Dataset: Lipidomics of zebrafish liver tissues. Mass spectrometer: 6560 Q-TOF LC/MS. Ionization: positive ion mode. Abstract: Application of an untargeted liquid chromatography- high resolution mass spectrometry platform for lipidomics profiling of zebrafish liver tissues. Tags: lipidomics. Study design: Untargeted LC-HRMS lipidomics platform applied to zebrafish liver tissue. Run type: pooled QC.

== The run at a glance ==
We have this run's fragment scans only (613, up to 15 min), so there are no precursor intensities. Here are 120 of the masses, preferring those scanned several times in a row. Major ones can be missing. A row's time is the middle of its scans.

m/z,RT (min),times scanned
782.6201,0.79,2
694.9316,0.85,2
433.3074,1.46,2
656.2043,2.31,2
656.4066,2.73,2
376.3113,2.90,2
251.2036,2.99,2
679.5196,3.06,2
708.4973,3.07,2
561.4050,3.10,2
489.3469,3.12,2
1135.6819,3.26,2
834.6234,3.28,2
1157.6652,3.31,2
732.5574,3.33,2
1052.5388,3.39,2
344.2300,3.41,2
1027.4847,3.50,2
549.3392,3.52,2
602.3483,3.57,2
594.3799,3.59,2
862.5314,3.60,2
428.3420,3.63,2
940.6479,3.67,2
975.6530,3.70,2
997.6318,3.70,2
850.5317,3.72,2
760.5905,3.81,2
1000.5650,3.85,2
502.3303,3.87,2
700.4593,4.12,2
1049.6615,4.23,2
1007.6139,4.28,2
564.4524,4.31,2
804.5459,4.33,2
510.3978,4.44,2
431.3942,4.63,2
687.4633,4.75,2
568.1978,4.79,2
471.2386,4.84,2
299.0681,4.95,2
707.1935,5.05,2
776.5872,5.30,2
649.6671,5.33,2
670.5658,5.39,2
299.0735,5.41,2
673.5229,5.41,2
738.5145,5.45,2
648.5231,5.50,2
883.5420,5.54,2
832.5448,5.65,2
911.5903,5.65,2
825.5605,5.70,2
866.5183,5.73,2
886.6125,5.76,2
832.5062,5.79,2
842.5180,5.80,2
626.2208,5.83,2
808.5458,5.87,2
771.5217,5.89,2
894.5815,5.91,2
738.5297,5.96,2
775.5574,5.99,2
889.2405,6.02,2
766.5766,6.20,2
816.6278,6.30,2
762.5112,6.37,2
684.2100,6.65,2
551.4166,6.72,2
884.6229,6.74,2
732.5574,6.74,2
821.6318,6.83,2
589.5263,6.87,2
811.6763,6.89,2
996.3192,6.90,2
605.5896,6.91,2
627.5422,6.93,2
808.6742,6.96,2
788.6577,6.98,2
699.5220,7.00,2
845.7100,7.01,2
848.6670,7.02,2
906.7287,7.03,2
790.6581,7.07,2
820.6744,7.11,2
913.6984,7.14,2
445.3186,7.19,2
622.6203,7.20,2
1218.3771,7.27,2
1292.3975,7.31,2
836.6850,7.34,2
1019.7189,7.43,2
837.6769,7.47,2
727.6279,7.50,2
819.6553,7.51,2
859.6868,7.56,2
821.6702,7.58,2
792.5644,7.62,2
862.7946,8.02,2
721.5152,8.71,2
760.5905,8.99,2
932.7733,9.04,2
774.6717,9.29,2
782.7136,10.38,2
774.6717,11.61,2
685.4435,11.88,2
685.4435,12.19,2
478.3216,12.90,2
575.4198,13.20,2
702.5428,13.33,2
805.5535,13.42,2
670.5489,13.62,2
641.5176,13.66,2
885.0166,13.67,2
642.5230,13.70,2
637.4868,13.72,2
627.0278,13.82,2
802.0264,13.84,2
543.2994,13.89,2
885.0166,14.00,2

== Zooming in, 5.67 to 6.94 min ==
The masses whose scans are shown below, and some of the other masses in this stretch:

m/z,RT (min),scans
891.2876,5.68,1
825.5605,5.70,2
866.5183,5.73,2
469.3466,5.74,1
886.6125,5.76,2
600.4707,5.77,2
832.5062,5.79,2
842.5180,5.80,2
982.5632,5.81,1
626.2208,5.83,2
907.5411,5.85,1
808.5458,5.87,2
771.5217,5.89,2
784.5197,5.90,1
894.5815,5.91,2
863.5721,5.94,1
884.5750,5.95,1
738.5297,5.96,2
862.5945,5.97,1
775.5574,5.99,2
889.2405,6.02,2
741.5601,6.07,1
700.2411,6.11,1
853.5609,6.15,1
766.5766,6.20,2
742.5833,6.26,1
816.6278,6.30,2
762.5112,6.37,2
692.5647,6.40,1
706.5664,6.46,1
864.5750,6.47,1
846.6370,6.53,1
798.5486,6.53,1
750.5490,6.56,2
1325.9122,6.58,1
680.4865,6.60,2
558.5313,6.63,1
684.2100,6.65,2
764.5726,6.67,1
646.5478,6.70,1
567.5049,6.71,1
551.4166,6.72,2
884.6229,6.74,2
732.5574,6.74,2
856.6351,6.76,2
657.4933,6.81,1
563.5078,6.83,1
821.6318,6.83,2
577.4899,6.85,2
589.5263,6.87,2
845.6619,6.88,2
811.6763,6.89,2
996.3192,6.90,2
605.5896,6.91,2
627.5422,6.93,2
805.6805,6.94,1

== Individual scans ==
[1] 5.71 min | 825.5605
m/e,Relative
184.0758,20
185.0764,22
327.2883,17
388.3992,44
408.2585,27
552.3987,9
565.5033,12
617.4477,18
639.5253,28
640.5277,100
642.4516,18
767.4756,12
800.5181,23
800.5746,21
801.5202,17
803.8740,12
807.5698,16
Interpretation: Tentative composition C46H79N2NaO7P+. This ion alone may not settle the call.

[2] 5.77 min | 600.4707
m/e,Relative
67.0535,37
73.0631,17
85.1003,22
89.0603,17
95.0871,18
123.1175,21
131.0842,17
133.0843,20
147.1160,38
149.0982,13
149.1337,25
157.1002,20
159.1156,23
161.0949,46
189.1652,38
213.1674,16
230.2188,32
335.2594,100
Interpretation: Low-mass fragments fit 147.1160 C11H15+, 123.1175 C9H15+, 89.0603 C4H9O2+, 85.1003 C6H13+, 67.0535 C5H7+. Possible markers: 89.0603 (polyethylene glycol unit).

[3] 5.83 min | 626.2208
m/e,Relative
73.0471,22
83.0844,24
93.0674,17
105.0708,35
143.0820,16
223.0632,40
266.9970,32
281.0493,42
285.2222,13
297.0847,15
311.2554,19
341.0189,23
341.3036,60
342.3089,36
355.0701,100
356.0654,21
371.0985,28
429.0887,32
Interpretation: Low-mass fragments fit 105.0708 C8H9+, 83.0844 C6H11+.

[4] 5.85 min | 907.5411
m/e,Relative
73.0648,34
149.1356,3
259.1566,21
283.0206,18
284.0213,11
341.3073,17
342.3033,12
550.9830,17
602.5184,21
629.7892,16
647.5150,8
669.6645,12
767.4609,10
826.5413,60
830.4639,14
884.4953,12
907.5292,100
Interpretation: Tentative composition C47H81NaO13P+. Estimated probability 0.53.
Annotated peaks: 73.0648 = C4H9O+; 907.5292 = precursor

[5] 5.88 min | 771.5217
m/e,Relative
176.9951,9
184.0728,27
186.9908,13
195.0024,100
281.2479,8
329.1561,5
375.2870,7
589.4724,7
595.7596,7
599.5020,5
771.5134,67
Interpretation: Tentative composition C40H77NaO10P+.
Annotated peaks: 195.0024 = C3H9NaO6P+; 281.2479 = C18H33O2+; 329.1561 = C14H26NaO7+; 771.5134 = precursor

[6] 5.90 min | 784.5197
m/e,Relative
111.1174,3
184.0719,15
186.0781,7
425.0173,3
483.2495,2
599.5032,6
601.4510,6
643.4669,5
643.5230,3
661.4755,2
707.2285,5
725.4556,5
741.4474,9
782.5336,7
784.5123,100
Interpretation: phosphatidylserine; PS 36:4; C42H74NO10P; [M+H]+.
Annotated peaks: 111.1174 = C8H15+; 483.2495 = C25H40O7P+; 599.5032 = C39H67O4+ loss of C3H8NO6P; 643.4669 = C36H68O7P+ loss of C6H7NO3; 643.5230 = C41H72O3P+ loss of CH3NO7; 784.5123 = precursor

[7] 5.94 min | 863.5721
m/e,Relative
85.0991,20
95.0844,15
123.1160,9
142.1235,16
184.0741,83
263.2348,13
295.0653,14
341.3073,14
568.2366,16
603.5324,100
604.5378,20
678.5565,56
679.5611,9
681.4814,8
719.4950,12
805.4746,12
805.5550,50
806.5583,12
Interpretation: Low-mass fragments fit 142.1235 C8H16NO+, 123.1160 C9H15+.

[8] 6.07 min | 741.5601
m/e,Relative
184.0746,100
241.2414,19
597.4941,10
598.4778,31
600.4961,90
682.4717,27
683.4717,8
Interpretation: Tentative composition C39H79N2NaO7P+. This ion alone may not settle the call. Estimated probability 0.54.
Annotated peaks: 184.0746 = C12H10NO+; 683.4717 = C35H69N2NaO7P+ loss of C4H10

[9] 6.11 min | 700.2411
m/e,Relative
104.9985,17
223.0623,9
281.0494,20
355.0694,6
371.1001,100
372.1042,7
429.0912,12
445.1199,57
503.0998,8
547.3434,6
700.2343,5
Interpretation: Likely siloxane background ion. Estimated probability 0.95.

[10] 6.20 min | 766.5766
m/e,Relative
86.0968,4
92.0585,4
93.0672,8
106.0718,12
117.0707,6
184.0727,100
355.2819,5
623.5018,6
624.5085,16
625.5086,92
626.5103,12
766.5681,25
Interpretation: [M+H]+ of PC O-36:5, C44H80NO7P (rule-based lipid annotation). Only the total of carbons and double bonds is known.
Annotated peaks: 86.0968 = C5H12N+; 117.0707 = C9H9+; 184.0727 = C5H15NO4P+; 355.2819 = C21H39O4+; 624.5085 = C37H71NO4P+ loss of C7H10O3; 766.5681 = precursor

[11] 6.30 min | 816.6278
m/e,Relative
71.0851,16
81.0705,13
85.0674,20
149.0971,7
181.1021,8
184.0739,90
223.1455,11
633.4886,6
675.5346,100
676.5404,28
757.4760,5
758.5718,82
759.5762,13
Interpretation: Low-mass fragments fit 81.0705 C6H9+, 71.0851 C5H11+.

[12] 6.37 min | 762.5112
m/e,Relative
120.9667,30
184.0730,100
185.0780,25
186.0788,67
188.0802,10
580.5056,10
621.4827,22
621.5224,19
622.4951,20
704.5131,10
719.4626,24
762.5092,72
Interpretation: Tentative composition C41H74NNaO8P+. Estimated probability 0.74.
Annotated peaks: 621.4827 = C39H66NaO4+ loss of C2H8NO4P; 719.4626 = C39H69NaO8P+ loss of C2H5N; 762.5092 = precursor

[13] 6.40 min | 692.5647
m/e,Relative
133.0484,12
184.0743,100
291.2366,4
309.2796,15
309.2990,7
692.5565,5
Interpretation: ether phosphatidylcholine; PC O-30:0; C38H78NO7P; [M+H]+.
Annotated peaks: 133.0484 = C5H9O4+; 309.2796 = C20H37O2+; 692.5565 = precursor

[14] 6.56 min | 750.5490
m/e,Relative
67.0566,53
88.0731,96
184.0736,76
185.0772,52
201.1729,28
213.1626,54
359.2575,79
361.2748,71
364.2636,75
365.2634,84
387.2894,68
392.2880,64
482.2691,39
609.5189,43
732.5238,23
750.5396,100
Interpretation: Ion formula C43H77NO7P+; adduct and structure open. Estimated probability 1.00. Likely class: Glycerophospholipids.
Annotated peaks: 184.0736 = C5H15NO4P+; 213.1626 = C16H21+; 359.2575 = C23H35O3+; 361.2748 = C23H37O3+; 364.2636 = C25H34NO+; 387.2894 = C25H39O3+; 482.2691 = C25H41NO6P+; 750.5396 = precursor

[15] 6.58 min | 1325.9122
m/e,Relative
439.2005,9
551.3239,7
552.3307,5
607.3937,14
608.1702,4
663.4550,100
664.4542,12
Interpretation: Tentative composition C84H127O8P2+. This ion alone may not settle the call. Much of the strong signal is not assigned to this ion.

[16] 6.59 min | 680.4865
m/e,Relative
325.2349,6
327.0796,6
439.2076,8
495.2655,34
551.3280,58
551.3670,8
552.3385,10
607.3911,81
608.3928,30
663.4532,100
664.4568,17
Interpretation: [M+NH4]+ of C42H63O4P, probably Tris(2,4-di-tert-butylphenyl)phosphate, CC(C)(C)c1ccc(OP(=O)(Oc2ccc(C(C)(C)C)cc2C(C)(C)C)Oc2ccc(C(C)(C)C)cc2C(C)(C)C)c(C(C)(C)C)c1. Estimated probability 0.78.
Candidates for C42H63O4P [M+NH4]+, with the chance of each: Tris(2,4-di-tert-butylphenyl)phosphate, CC(C)(C)c1ccc(OP(=O)(Oc2ccc(C(C)(C)C)cc2C(C)(C)C)Oc2ccc(C(C)(C)C)cc2C(C)(C)C)c(C(C)(C)C)c1 0.78; none of these 0.22
Annotated peaks: 495.2655 = C30H40O4P+ loss of C12H27N; 551.3280 = C34H48O4P+ loss of C8H19N; 551.3670 = C35H52O3P+ loss of C7H15NO; 552.3385 = C34H49O4P+•; 607.3911 = C38H56O4P+ loss of C4H11N; 663.4532 = C42H64O4P+ loss of NH3

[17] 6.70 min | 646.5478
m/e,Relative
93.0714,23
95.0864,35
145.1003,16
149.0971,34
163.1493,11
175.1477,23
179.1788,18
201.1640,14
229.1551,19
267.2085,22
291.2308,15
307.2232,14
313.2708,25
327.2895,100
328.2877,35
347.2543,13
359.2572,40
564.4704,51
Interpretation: Ion C40H72NO5+, likely [M+NH4]+ of C40H68O5; structure open. Estimated probability 0.87.
Annotated peaks: 95.0864 = C7H11+; 145.1003 = C11H13+; 175.1477 = C13H19+; 179.1788 = C13H23+; 201.1640 = C15H21+; 291.2308 = C19H31O2+; 327.2895 = C20H39O3+; 359.2572 = C23H35O3+; 564.4704 = C35H64O5+•

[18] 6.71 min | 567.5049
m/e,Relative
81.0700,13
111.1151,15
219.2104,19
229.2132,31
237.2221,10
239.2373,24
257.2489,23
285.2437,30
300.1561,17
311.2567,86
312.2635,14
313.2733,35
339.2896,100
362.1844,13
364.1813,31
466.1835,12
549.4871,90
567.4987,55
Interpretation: Ion C35H67O5+, likely [M+H]+ of C35H66O5; structure open. Estimated probability 1.00.
Annotated peaks: 81.0700 = C6H9+; 219.2104 = C16H27+; 237.2221 = C16H29O+; 239.2373 = C16H31O+; 257.2489 = C16H33O2+; 285.2437 = C17H33O3+; 311.2567 = C19H35O3+; 313.2733 = C19H37O3+; 339.2896 = C21H39O3+; 549.4871 = C35H65O4+ loss of H2O; 567.4987 = precursor

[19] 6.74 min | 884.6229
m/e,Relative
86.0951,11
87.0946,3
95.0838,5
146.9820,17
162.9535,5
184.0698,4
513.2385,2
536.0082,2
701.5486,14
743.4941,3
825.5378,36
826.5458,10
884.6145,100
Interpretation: Ion C50H88NNaO8P+, likely [M+Na]+ of C50H88NO8P; structure open. Estimated probability 0.93.
Annotated peaks: 146.9820 = C2H5NaO4P+; 513.2385 = C27H39NaO6P+; 743.4941 = C42H73NaO7P+ loss of C8H15NO; 825.5378 = C47H79NaO8P+ loss of C3H9N; 826.5458 = C47H80NaO8P+•; 884.6145 = precursor

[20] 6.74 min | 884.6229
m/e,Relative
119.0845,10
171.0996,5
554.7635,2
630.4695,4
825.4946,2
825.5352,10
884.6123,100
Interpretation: Ion C50H88NNaO8P+, likely [M+Na]+ of C50H88NO8P; structure open. A better scan would help confirm this. Estimated probability 0.91.
Annotated peaks: 119.0845 = C9H11+; 171.0996 = C7H16NaO3+; 825.5352 = C47H79NaO8P+ loss of C3H9N; 884.6123 = precursor

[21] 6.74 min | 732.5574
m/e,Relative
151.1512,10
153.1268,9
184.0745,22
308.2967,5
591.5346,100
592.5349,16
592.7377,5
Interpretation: Ion formula C40H79NO8P+; adduct and structure open. Estimated probability 1.00.
Annotated peaks: 153.1268 = C10H17O+; 591.5346 = C38H71O4+ loss of C2H8NO4P

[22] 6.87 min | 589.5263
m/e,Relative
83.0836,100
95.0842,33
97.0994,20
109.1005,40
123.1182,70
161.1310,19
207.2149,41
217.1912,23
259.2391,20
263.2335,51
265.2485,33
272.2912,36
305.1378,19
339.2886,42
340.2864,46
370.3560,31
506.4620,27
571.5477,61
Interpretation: Low-mass fragments fit 109.1005 C8H13+.

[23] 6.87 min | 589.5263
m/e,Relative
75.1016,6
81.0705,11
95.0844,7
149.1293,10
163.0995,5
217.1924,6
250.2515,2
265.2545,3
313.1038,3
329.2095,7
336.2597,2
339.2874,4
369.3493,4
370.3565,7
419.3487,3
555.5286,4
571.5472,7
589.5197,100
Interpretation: Tentative composition C38H69O4+.

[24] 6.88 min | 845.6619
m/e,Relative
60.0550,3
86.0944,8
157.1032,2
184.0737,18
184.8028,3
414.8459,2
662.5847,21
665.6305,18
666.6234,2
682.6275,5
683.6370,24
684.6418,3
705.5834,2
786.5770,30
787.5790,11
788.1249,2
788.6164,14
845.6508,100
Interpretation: Tentatively the lipid SM 43:4;O2 (C48H91N2O6P, [M+Na]+). Estimated probability 0.56.
Annotated peaks: 786.5770 = C45H82NNaO6P+ loss of C3H9N; 845.6508 = precursor

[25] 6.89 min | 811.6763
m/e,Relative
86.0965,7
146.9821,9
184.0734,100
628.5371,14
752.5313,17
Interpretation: Lipid SM 42:3;O2 (C47H91N2O6P, [M+H]+); chains and positions are not fixed. Estimated probability 0.97.
Annotated peaks: 86.0965 = C5H12N+; 184.0734 = C5H15NO4P+

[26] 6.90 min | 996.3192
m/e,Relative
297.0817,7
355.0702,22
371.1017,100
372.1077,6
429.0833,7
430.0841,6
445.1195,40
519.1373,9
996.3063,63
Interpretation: Likely siloxane background ion. Estimated probability 0.95.

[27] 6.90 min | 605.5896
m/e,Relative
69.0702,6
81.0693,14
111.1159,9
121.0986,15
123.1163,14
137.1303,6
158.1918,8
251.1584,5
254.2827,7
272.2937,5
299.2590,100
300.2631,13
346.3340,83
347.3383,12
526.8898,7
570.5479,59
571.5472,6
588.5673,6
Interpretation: Mass differences fit H2O + NH3 to 570.5479. Low-mass fragments fit 123.1163 C9H15+, 111.1159 C8H15+, 81.0693 C6H9+, 69.0702 C5H9+.

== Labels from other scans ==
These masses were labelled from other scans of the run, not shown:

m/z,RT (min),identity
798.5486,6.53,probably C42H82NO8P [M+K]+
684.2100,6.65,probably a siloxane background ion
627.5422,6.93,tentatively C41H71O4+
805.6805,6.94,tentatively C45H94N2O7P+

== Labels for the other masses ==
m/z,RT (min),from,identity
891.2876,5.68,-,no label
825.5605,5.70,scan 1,tentatively C46H79N2NaO7P+
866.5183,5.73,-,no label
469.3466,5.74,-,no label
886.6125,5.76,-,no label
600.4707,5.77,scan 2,no label
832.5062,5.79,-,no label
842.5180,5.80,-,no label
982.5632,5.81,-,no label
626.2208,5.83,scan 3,no label
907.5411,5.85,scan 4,tentatively C47H81NaO13P+
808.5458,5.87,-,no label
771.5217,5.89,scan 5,tentatively C40H77NaO10P+
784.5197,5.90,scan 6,"PS 36:4, C42H74NO10P [M+H]+"
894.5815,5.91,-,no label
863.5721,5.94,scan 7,no label
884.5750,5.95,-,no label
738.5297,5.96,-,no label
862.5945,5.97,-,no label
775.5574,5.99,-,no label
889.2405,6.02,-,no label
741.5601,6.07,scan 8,tentatively C39H79N2NaO7P+
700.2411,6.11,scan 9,probably a siloxane background ion
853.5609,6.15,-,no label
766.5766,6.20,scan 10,"PC O-36:5, C44H80NO7P [M+H]+"
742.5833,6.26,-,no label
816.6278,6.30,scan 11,no label
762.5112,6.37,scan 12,tentatively C41H74NNaO8P+
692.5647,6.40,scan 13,"PC O-30:0, C38H78NO7P [M+H]+"
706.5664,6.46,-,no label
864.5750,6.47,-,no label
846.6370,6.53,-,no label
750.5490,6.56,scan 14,C43H77NO7P+
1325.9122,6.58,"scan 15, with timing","probably [2M+H]+ of the molecule that gives 680.4865 (likely Tris(2,4-di-tert-butylphenyl)phosphate), usually a lab contaminant"
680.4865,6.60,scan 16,"likely Tris(2,4-di-tert-butylphenyl)phosphate, C42H63O4P [M+NH4]+, usually a lab contaminant"
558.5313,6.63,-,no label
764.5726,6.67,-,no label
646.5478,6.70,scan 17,probably C40H68O5 [M+NH4]+
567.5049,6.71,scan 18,probably C35H66O5 [M+H]+
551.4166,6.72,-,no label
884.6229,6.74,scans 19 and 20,probably C50H88NO8P [M+Na]+
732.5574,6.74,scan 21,C40H79NO8P+
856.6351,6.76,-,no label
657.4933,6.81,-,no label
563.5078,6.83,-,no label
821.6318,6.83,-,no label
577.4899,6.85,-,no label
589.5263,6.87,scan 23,tentatively C38H69O4+
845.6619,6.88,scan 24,"tentatively SM 43:4;O2, C48H91N2O6P [M+Na]+"
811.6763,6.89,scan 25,"SM 42:3;O2, C47H91N2O6P [M+H]+"
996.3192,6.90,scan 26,probably a siloxane background ion
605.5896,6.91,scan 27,no label

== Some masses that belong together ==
- At 6.60 min, 2 masses probably come from one molecule, likely Tris(2,4-di-tert-butylphenyl)phosphate (C42H63O4P), usually a lab contaminant: 680.4865 [M+NH4]+ and 1325.9122 [2M+H]+.